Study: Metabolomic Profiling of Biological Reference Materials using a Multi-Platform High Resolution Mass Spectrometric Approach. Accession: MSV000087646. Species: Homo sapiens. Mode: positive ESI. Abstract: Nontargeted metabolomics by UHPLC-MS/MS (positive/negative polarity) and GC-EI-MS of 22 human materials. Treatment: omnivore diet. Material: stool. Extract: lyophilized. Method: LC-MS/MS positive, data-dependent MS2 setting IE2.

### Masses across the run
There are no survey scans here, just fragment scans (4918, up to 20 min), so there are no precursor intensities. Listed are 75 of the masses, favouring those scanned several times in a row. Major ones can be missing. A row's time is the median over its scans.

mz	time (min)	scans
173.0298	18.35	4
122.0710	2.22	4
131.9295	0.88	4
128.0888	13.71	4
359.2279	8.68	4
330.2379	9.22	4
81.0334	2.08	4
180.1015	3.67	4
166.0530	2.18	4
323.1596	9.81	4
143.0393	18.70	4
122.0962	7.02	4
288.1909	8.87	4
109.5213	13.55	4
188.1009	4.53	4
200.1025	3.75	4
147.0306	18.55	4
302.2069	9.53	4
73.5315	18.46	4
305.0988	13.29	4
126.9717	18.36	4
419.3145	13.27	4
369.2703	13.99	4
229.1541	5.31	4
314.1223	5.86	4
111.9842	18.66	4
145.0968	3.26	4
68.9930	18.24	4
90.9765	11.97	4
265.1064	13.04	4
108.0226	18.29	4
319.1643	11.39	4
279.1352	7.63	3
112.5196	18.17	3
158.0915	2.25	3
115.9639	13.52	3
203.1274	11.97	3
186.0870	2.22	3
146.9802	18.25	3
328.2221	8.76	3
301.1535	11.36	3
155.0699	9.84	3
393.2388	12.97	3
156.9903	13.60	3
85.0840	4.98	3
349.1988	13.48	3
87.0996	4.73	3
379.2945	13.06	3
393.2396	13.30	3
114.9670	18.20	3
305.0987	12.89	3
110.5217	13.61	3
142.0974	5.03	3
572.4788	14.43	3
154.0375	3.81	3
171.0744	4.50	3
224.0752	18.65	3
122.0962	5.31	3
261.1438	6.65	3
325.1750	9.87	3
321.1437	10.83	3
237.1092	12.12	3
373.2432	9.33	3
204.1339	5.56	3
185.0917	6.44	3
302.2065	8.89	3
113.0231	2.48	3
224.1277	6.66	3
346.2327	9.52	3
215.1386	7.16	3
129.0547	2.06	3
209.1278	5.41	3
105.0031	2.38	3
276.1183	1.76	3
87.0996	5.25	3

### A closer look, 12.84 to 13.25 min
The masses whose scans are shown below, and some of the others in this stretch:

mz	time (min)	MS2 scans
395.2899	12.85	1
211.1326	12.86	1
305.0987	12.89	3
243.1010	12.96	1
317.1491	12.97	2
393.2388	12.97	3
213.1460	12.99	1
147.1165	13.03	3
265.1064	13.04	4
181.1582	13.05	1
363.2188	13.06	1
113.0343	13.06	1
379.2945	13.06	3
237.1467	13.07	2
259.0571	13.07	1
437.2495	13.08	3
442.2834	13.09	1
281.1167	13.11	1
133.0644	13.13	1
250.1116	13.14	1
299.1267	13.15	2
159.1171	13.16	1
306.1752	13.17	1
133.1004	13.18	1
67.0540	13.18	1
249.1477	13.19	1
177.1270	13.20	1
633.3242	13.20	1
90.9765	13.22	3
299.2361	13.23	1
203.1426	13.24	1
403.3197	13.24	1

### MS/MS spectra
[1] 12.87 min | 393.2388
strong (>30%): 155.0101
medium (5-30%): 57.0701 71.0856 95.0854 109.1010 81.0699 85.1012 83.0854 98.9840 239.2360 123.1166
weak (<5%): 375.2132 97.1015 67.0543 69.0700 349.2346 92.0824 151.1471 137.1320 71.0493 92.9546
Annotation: Ion formula C19H38O6P+; adduct and structure open. Estimated probability 1.00.
Fragment ions: 239.2360 C16H31O+ | 155.0101 C3H8O5P+ | 123.1166 C9H15+ | 109.1010 C8H13+ | 98.9840 H4O4P+ | 97.1015 C7H13+ | 95.0854 C7H11+ | 85.1012 C6H13+ | 83.0854 C6H11+ | 81.0699 C6H9+ | 71.0856 C5H11+ | 57.0701 C4H9+

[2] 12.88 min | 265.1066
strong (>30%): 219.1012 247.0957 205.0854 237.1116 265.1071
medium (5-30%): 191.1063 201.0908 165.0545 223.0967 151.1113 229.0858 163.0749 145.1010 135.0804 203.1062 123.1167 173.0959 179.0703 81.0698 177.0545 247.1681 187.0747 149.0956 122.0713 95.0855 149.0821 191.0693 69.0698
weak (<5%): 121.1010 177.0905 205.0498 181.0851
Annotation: Ion formula C14H17O5+; adduct and structure open. Estimated probability 1.00.
Fragment ions: 265.1071 C14H17O5+ (precursor) | 247.0957 C14H15O4+ loss of H2O | 237.1116 C13H17O4+ loss of CO | 229.0858 C14H13O3+ loss of 2 H2O | 223.0967 C12H15O4+ loss of C2H2O | 219.1012 C13H15O3+ loss of CH2O2 | 205.0854 C12H13O3+ loss of C2H4O2 | 205.0498 C11H9O4+ loss of C3H8O | 203.1062 C13H15O2+ loss of CH2O3 | 201.0908 C13H13O2+ loss of CH2O2 + H2O | 191.1063 C12H15O2+ loss of C2H2O3 | 191.0693 C11H11O3+ loss of C3H6O2 | 187.0747 C12H11O2+ loss of C2H6O3 | 181.0851 C10H13O3+ loss of C4H4O2 | 179.0703 C10H11O3+ loss of C4H6O2 | 177.0905 C11H13O2+ loss of C3H4O3 | 177.0545 C10H9O3+ loss of C4H8O2 | 173.0959 C12H13O+ loss of C2H4O4 | 165.0545 C9H9O3+ | 163.0749 C10H11O2+ | 151.1113 C10H15O+ | 149.0956 C10H13O+ | 145.1010 C11H13+ | 135.0804 C9H11O+ | 121.1010 C9H13+ | 95.0855 C7H11+ | 81.0698 C6H9+ | 69.0698 C5H9+

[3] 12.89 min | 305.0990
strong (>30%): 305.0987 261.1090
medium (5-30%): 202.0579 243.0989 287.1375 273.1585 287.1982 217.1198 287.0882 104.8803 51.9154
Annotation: Ion C14H18NaO6+, likely [M+Na]+ of C14H18O6; structure open. Estimated probability 0.93.
Fragment ions: 305.0987 C14H18NaO6+ (precursor) | 287.0882 C14H16NaO5+ loss of H2O | 261.1090 C13H18NaO4+ loss of CO2 | 243.0989 C13H16NaO3+ loss of CH2O3 | 217.1198 C12H18NaO2+ loss of C2O4

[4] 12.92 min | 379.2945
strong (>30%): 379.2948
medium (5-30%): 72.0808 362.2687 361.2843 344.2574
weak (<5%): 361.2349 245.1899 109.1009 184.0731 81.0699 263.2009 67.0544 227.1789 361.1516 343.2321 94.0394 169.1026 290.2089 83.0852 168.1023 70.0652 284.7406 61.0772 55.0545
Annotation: Ion formula C22H39N2O3+; adduct and structure open. Estimated probability 0.99.
Fragment ions: 379.2948 C22H39N2O3+ (precursor) | 362.2687 C22H36NO3+ loss of NH3 | 361.2843 C22H37N2O2+ loss of H2O | 344.2574 C22H34NO2+ loss of H2O + NH3 | 263.2009 C17H27O2+ | 245.1899 C17H25O+ | 168.1023 C9H14NO2+ | 109.1009 C8H13+ | 83.0852 C6H11+ | 81.0699 C6H9+ | 72.0808 C4H10N+ | 70.0652 C4H8N+ | 67.0544 C5H7+ | 55.0545 C4H7+

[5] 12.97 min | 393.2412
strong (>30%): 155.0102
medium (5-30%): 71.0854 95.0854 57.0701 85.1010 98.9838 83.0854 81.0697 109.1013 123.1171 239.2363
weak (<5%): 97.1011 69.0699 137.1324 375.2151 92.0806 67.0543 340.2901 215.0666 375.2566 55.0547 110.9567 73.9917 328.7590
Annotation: Ion formula C19H38O6P+; adduct and structure open. Estimated probability 1.00.
Fragment ions: 239.2363 C16H31O+ | 155.0102 C3H8O5P+ | 123.1171 C9H15+ | 109.1013 C8H13+ | 98.9838 H4O4P+ | 95.0854 C7H11+ | 85.1010 C6H13+ | 83.0854 C6H11+ | 81.0697 C6H9+ | 71.0854 C5H11+ | 57.0701 C4H9+

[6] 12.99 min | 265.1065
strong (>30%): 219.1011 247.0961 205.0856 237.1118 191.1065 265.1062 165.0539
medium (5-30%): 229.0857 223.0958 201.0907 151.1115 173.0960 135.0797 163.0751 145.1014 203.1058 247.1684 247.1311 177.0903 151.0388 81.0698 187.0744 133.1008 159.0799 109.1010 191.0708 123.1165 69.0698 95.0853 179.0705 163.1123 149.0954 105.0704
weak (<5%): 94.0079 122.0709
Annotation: Ion formula C14H17O5+; adduct and structure open. Estimated probability 1.00.
Fragment ions: 265.1062 C14H17O5+ (precursor) | 247.0961 C14H15O4+ loss of H2O | 237.1118 C13H17O4+ loss of CO | 229.0857 C14H13O3+ loss of 2 H2O | 223.0958 C12H15O4+ loss of C2H2O | 219.1011 C13H15O3+ loss of CH2O2 | 205.0856 C12H13O3+ loss of C2H4O2 | 203.1058 C13H15O2+ loss of CH2O3 | 201.0907 C13H13O2+ loss of CH2O2 + H2O | 191.1065 C12H15O2+ loss of C2H2O3 | 191.0708 C11H11O3+ loss of C3H6O2 | 187.0744 C12H11O2+ loss of C2H6O3 | 179.0705 C10H11O3+ loss of C4H6O2 | 177.0903 C11H13O2+ loss of C3H4O3 | 173.0960 C12H13O+ loss of C2H4O4 | 165.0539 C9H9O3+ | 163.1123 C11H15O+ | 163.0751 C10H11O2+ | 159.0799 C11H11O+ | 151.1115 C10H15O+ | 151.0388 C8H7O3+ | 149.0954 C10H13O+ | 145.1014 C11H13+ | 135.0797 C9H11O+ | 133.1008 C10H13+ | 109.1010 C8H13+ | 105.0704 C8H9+ | 95.0853 C7H11+ | 81.0698 C6H9+ | 69.0698 C5H9+

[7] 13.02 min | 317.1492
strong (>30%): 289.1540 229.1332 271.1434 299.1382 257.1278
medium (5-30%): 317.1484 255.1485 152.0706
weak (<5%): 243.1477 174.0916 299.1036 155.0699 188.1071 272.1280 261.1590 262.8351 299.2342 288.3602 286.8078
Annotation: Ion C17H21N2O4+, likely [M+H]+ of C17H20N2O4; structure open. Estimated probability 0.86. Class: Tetrapyrroles and derivatives.
Fragment ions: 317.1484 C17H21N2O4+ (precursor) | 299.1382 C17H19N2O3+ loss of H2O | 289.1540 C16H21N2O3+ loss of CO | 271.1434 C16H19N2O2+ loss of CH2O2 | 257.1278 C15H17N2O2+ loss of C2H4O2 | 255.1485 C16H19N2O+ loss of CH2O3 | 229.1332 C14H17N2O+ loss of C3H4O3 | 152.0706 C8H10NO2+
Candidates for C17H20N2O4 [M+H]+, with the chance of each: CCC1=C(C)C(=O)NC1=Cc1[nH]c(C=O)c(CCC(=O)O)c1C (in silico), p=0.11 | CCC1=C(C)C(=Cc2[nH]c(C=O)c(CCC(=O)O)c2C)NC1=O (in silico), p=0.05 | none of these, p=0.84

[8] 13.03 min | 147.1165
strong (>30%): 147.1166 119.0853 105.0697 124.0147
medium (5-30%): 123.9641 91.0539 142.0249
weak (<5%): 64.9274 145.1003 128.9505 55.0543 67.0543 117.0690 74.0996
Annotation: Tentative composition C11H15+. Estimated probability 0.89.
Fragment ions: 147.1166 C11H15+ (precursor) | 119.0853 C9H11+ loss of C2H4 | 105.0697 C8H9+ loss of C3H6 | 91.0539 C7H7+ loss of C4H8 | 55.0543 C4H7+ loss of C7H8

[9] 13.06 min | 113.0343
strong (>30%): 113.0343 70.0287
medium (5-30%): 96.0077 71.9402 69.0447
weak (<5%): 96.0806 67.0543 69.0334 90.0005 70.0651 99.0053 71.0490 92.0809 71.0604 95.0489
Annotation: Tentatively Uracil, O=c1cc[nH]c(=O)[nH]1 (C4H4N2O2, [M+H]+). Estimated probability 0.63.
Fragment ions: 113.0343 C4H5N2O2+ (precursor) | 96.0077 C4H2NO2+ loss of NH3 | 70.0287 C3H4NO+ loss of HNCO | 69.0447 C3H5N2+ loss of CO2
Candidates for C4H4N2O2 [M+H]+, with the chance of each: Uracil, O=c1cc[nH]c(=O)[nH]1, p=0.63 | none of these, p=0.37

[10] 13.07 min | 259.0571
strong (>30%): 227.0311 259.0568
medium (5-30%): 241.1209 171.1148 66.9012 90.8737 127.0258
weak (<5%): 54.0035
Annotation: Formula candidates: C7H16O8P+, score 0.32. Mass differences fit CH4O to 227.0311.

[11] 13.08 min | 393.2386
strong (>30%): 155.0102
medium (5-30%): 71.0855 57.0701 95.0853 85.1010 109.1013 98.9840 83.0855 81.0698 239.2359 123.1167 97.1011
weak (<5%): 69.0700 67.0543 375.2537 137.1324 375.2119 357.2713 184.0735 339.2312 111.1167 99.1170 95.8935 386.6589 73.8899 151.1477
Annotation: Ion formula C19H38O6P+; adduct and structure open. Estimated probability 1.00.
Fragment ions: 239.2359 C16H31O+ | 155.0102 C3H8O5P+ | 123.1167 C9H15+ | 109.1013 C8H13+ | 98.9840 H4O4P+ | 97.1011 C7H13+ | 95.0853 C7H11+ | 85.1010 C6H13+ | 83.0855 C6H11+ | 81.0698 C6H9+ | 71.0855 C5H11+ | 69.0700 C5H9+ | 57.0701 C4H9+

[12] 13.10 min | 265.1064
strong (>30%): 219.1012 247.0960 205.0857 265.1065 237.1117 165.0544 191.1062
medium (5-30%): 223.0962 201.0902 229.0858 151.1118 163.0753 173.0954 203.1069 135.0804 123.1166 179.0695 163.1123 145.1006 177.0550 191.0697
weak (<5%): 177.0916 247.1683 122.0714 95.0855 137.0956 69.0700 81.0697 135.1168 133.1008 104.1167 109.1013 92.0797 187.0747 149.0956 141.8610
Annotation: Ion formula C14H17O5+; adduct and structure open. Estimated probability 1.00.
Fragment ions: 265.1065 C14H17O5+ (precursor) | 247.0960 C14H15O4+ loss of H2O | 237.1117 C13H17O4+ loss of CO | 229.0858 C14H13O3+ loss of 2 H2O | 223.0962 C12H15O4+ loss of C2H2O | 219.1012 C13H15O3+ loss of CH2O2 | 205.0857 C12H13O3+ loss of C2H4O2 | 203.1069 C13H15O2+ loss of CH2O3 | 201.0902 C13H13O2+ loss of CH2O2 + H2O | 191.1062 C12H15O2+ loss of C2H2O3 | 191.0697 C11H11O3+ loss of C3H6O2 | 179.0695 C10H11O3+ loss of C4H6O2 | 177.0916 C11H13O2+ loss of C3H4O3 | 177.0550 C10H9O3+ loss of C4H8O2 | 173.0954 C12H13O+ loss of C2H4O4 | 165.0544 C9H9O3+ | 163.1123 C11H15O+ | 163.0753 C10H11O2+ | 151.1118 C10H15O+ | 145.1006 C11H13+ | 137.0956 C9H13O+ | 135.0804 C9H11O+ | 95.0855 C7H11+ | 69.0700 C5H9+

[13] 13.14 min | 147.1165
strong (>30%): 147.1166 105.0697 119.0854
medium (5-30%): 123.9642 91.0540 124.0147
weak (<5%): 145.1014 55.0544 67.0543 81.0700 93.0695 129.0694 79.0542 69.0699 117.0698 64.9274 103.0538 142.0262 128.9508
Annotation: Ion formula C11H15+; adduct and structure open. Estimated probability 1.00.
Fragment ions: 147.1166 C11H15+ (precursor) | 119.0854 C9H11+ loss of C2H4 | 105.0697 C8H9+ loss of C3H6 | 91.0540 C7H7+ loss of C4H8 | 55.0544 C4H7+ loss of C7H8

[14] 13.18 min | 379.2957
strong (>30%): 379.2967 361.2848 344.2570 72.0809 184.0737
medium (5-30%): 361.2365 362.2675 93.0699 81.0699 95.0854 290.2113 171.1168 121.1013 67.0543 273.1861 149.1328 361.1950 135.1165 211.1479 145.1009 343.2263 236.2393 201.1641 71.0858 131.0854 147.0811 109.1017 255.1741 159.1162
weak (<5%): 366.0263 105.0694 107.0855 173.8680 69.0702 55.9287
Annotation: Formula candidates: C22H39N2O3+, score 0.85. Top candidate: [M+H]+ of C22H38N2O3. If C22H39N2O3+: fragment formulas: 362.2675 C22H36NO3+, 361.2848 C22H37N2O2+, 344.2570 C22H34NO2+, 290.2113 C18H28NO2+, 201.1641 C15H21+, 171.1168 C13H15+, 159.1162 C12H15+, 149.1328 C11H17+, 147.0811 C10H11O+, 145.1009 C11H13+, 135.1165 C10H15+, 131.0854 C10H11+, 121.1013 C9H13+, 109.1017 C8H13+, 107.0855 C8H11+, 105.0694 C8H9+, 95.0854 C7H11+, 93.0699 C7H9+, 81.0699 C6H9+, 72.0809 C4H10N+, 71.0858 C5H11+, 69.0702 C5H9+, 67.0543 C5H7+. Mass differences fit H2O to 361.2848.

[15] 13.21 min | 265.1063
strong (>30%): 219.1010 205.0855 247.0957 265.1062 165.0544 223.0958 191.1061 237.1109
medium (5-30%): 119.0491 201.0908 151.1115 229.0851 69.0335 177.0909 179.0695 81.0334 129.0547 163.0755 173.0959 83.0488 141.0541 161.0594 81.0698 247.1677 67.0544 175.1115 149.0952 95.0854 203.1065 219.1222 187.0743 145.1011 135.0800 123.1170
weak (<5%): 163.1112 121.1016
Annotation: Ion formula C14H17O5+; adduct and structure open. Estimated probability 1.00.
Fragment ions: 265.1062 C14H17O5+ (precursor) | 247.0957 C14H15O4+ loss of H2O | 237.1109 C13H17O4+ loss of CO | 229.0851 C14H13O3+ loss of 2 H2O | 223.0958 C12H15O4+ loss of C2H2O | 219.1010 C13H15O3+ loss of CH2O2 | 205.0855 C12H13O3+ loss of C2H4O2 | 203.1065 C13H15O2+ loss of CH2O3 | 201.0908 C13H13O2+ loss of CH2O2 + H2O | 191.1061 C12H15O2+ loss of C2H2O3 | 187.0743 C12H11O2+ loss of C2H6O3 | 179.0695 C10H11O3+ loss of C4H6O2 | 177.0909 C11H13O2+ loss of C3H4O3 | 175.1115 C12H15O+ loss of C2H2O4 | 173.0959 C12H13O+ loss of C2H4O4 | 165.0544 C9H9O3+ | 163.1112 C11H15O+ | 163.0755 C10H11O2+ | 161.0594 C10H9O2+ | 151.1115 C10H15O+ | 149.0952 C10H13O+ | 145.1011 C11H13+ | 141.0541 C7H9O3+ | 135.0800 C9H11O+ | 129.0547 C6H9O3+ | 121.1016 C9H13+ | 119.0491 C8H7O+ | 95.0854 C7H11+ | 83.0488 C5H7O+ | 81.0698 C6H9+ | 81.0334 C5H5O+ | 69.0335 C4H5O+ | 67.0544 C5H7+

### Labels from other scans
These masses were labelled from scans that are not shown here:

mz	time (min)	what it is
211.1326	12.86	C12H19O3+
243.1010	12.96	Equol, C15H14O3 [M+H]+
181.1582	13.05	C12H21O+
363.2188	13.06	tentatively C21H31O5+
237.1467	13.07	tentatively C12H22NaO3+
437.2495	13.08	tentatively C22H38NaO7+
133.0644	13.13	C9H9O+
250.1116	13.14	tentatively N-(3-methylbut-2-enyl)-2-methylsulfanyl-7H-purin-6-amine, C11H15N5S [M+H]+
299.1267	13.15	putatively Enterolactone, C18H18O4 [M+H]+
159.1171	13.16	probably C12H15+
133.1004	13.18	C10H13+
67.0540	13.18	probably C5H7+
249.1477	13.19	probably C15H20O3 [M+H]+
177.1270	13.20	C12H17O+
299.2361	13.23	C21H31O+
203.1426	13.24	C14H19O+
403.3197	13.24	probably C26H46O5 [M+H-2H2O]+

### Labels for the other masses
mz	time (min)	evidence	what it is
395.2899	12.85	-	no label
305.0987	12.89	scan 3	probably C14H18O6 [M+Na]+
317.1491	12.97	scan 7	probably C17H20N2O4 [M+H]+
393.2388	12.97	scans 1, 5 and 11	C19H38O6P+
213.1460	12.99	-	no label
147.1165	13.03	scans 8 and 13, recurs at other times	tentatively C11H15+ (perhaps background, or a peak's tail)
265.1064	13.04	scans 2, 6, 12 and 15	C14H17O5+
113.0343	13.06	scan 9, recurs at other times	tentatively Uracil, C4H4N2O2 [M+H]+ (perhaps background, or a peak's tail)
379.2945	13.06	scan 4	C22H39N2O3+
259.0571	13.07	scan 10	no label
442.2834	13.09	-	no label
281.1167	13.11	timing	probably [M+H-H2O]+ of the molecule that gives 299.1267 (putatively Enterolactone)
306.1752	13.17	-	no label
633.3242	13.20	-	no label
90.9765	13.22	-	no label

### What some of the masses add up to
- At 13.15 min, 2 masses probably come from one molecule, putatively Enterolactone (C18H18O4): 299.1267 [M+H]+ and 281.1167 [M+H-H2O]+.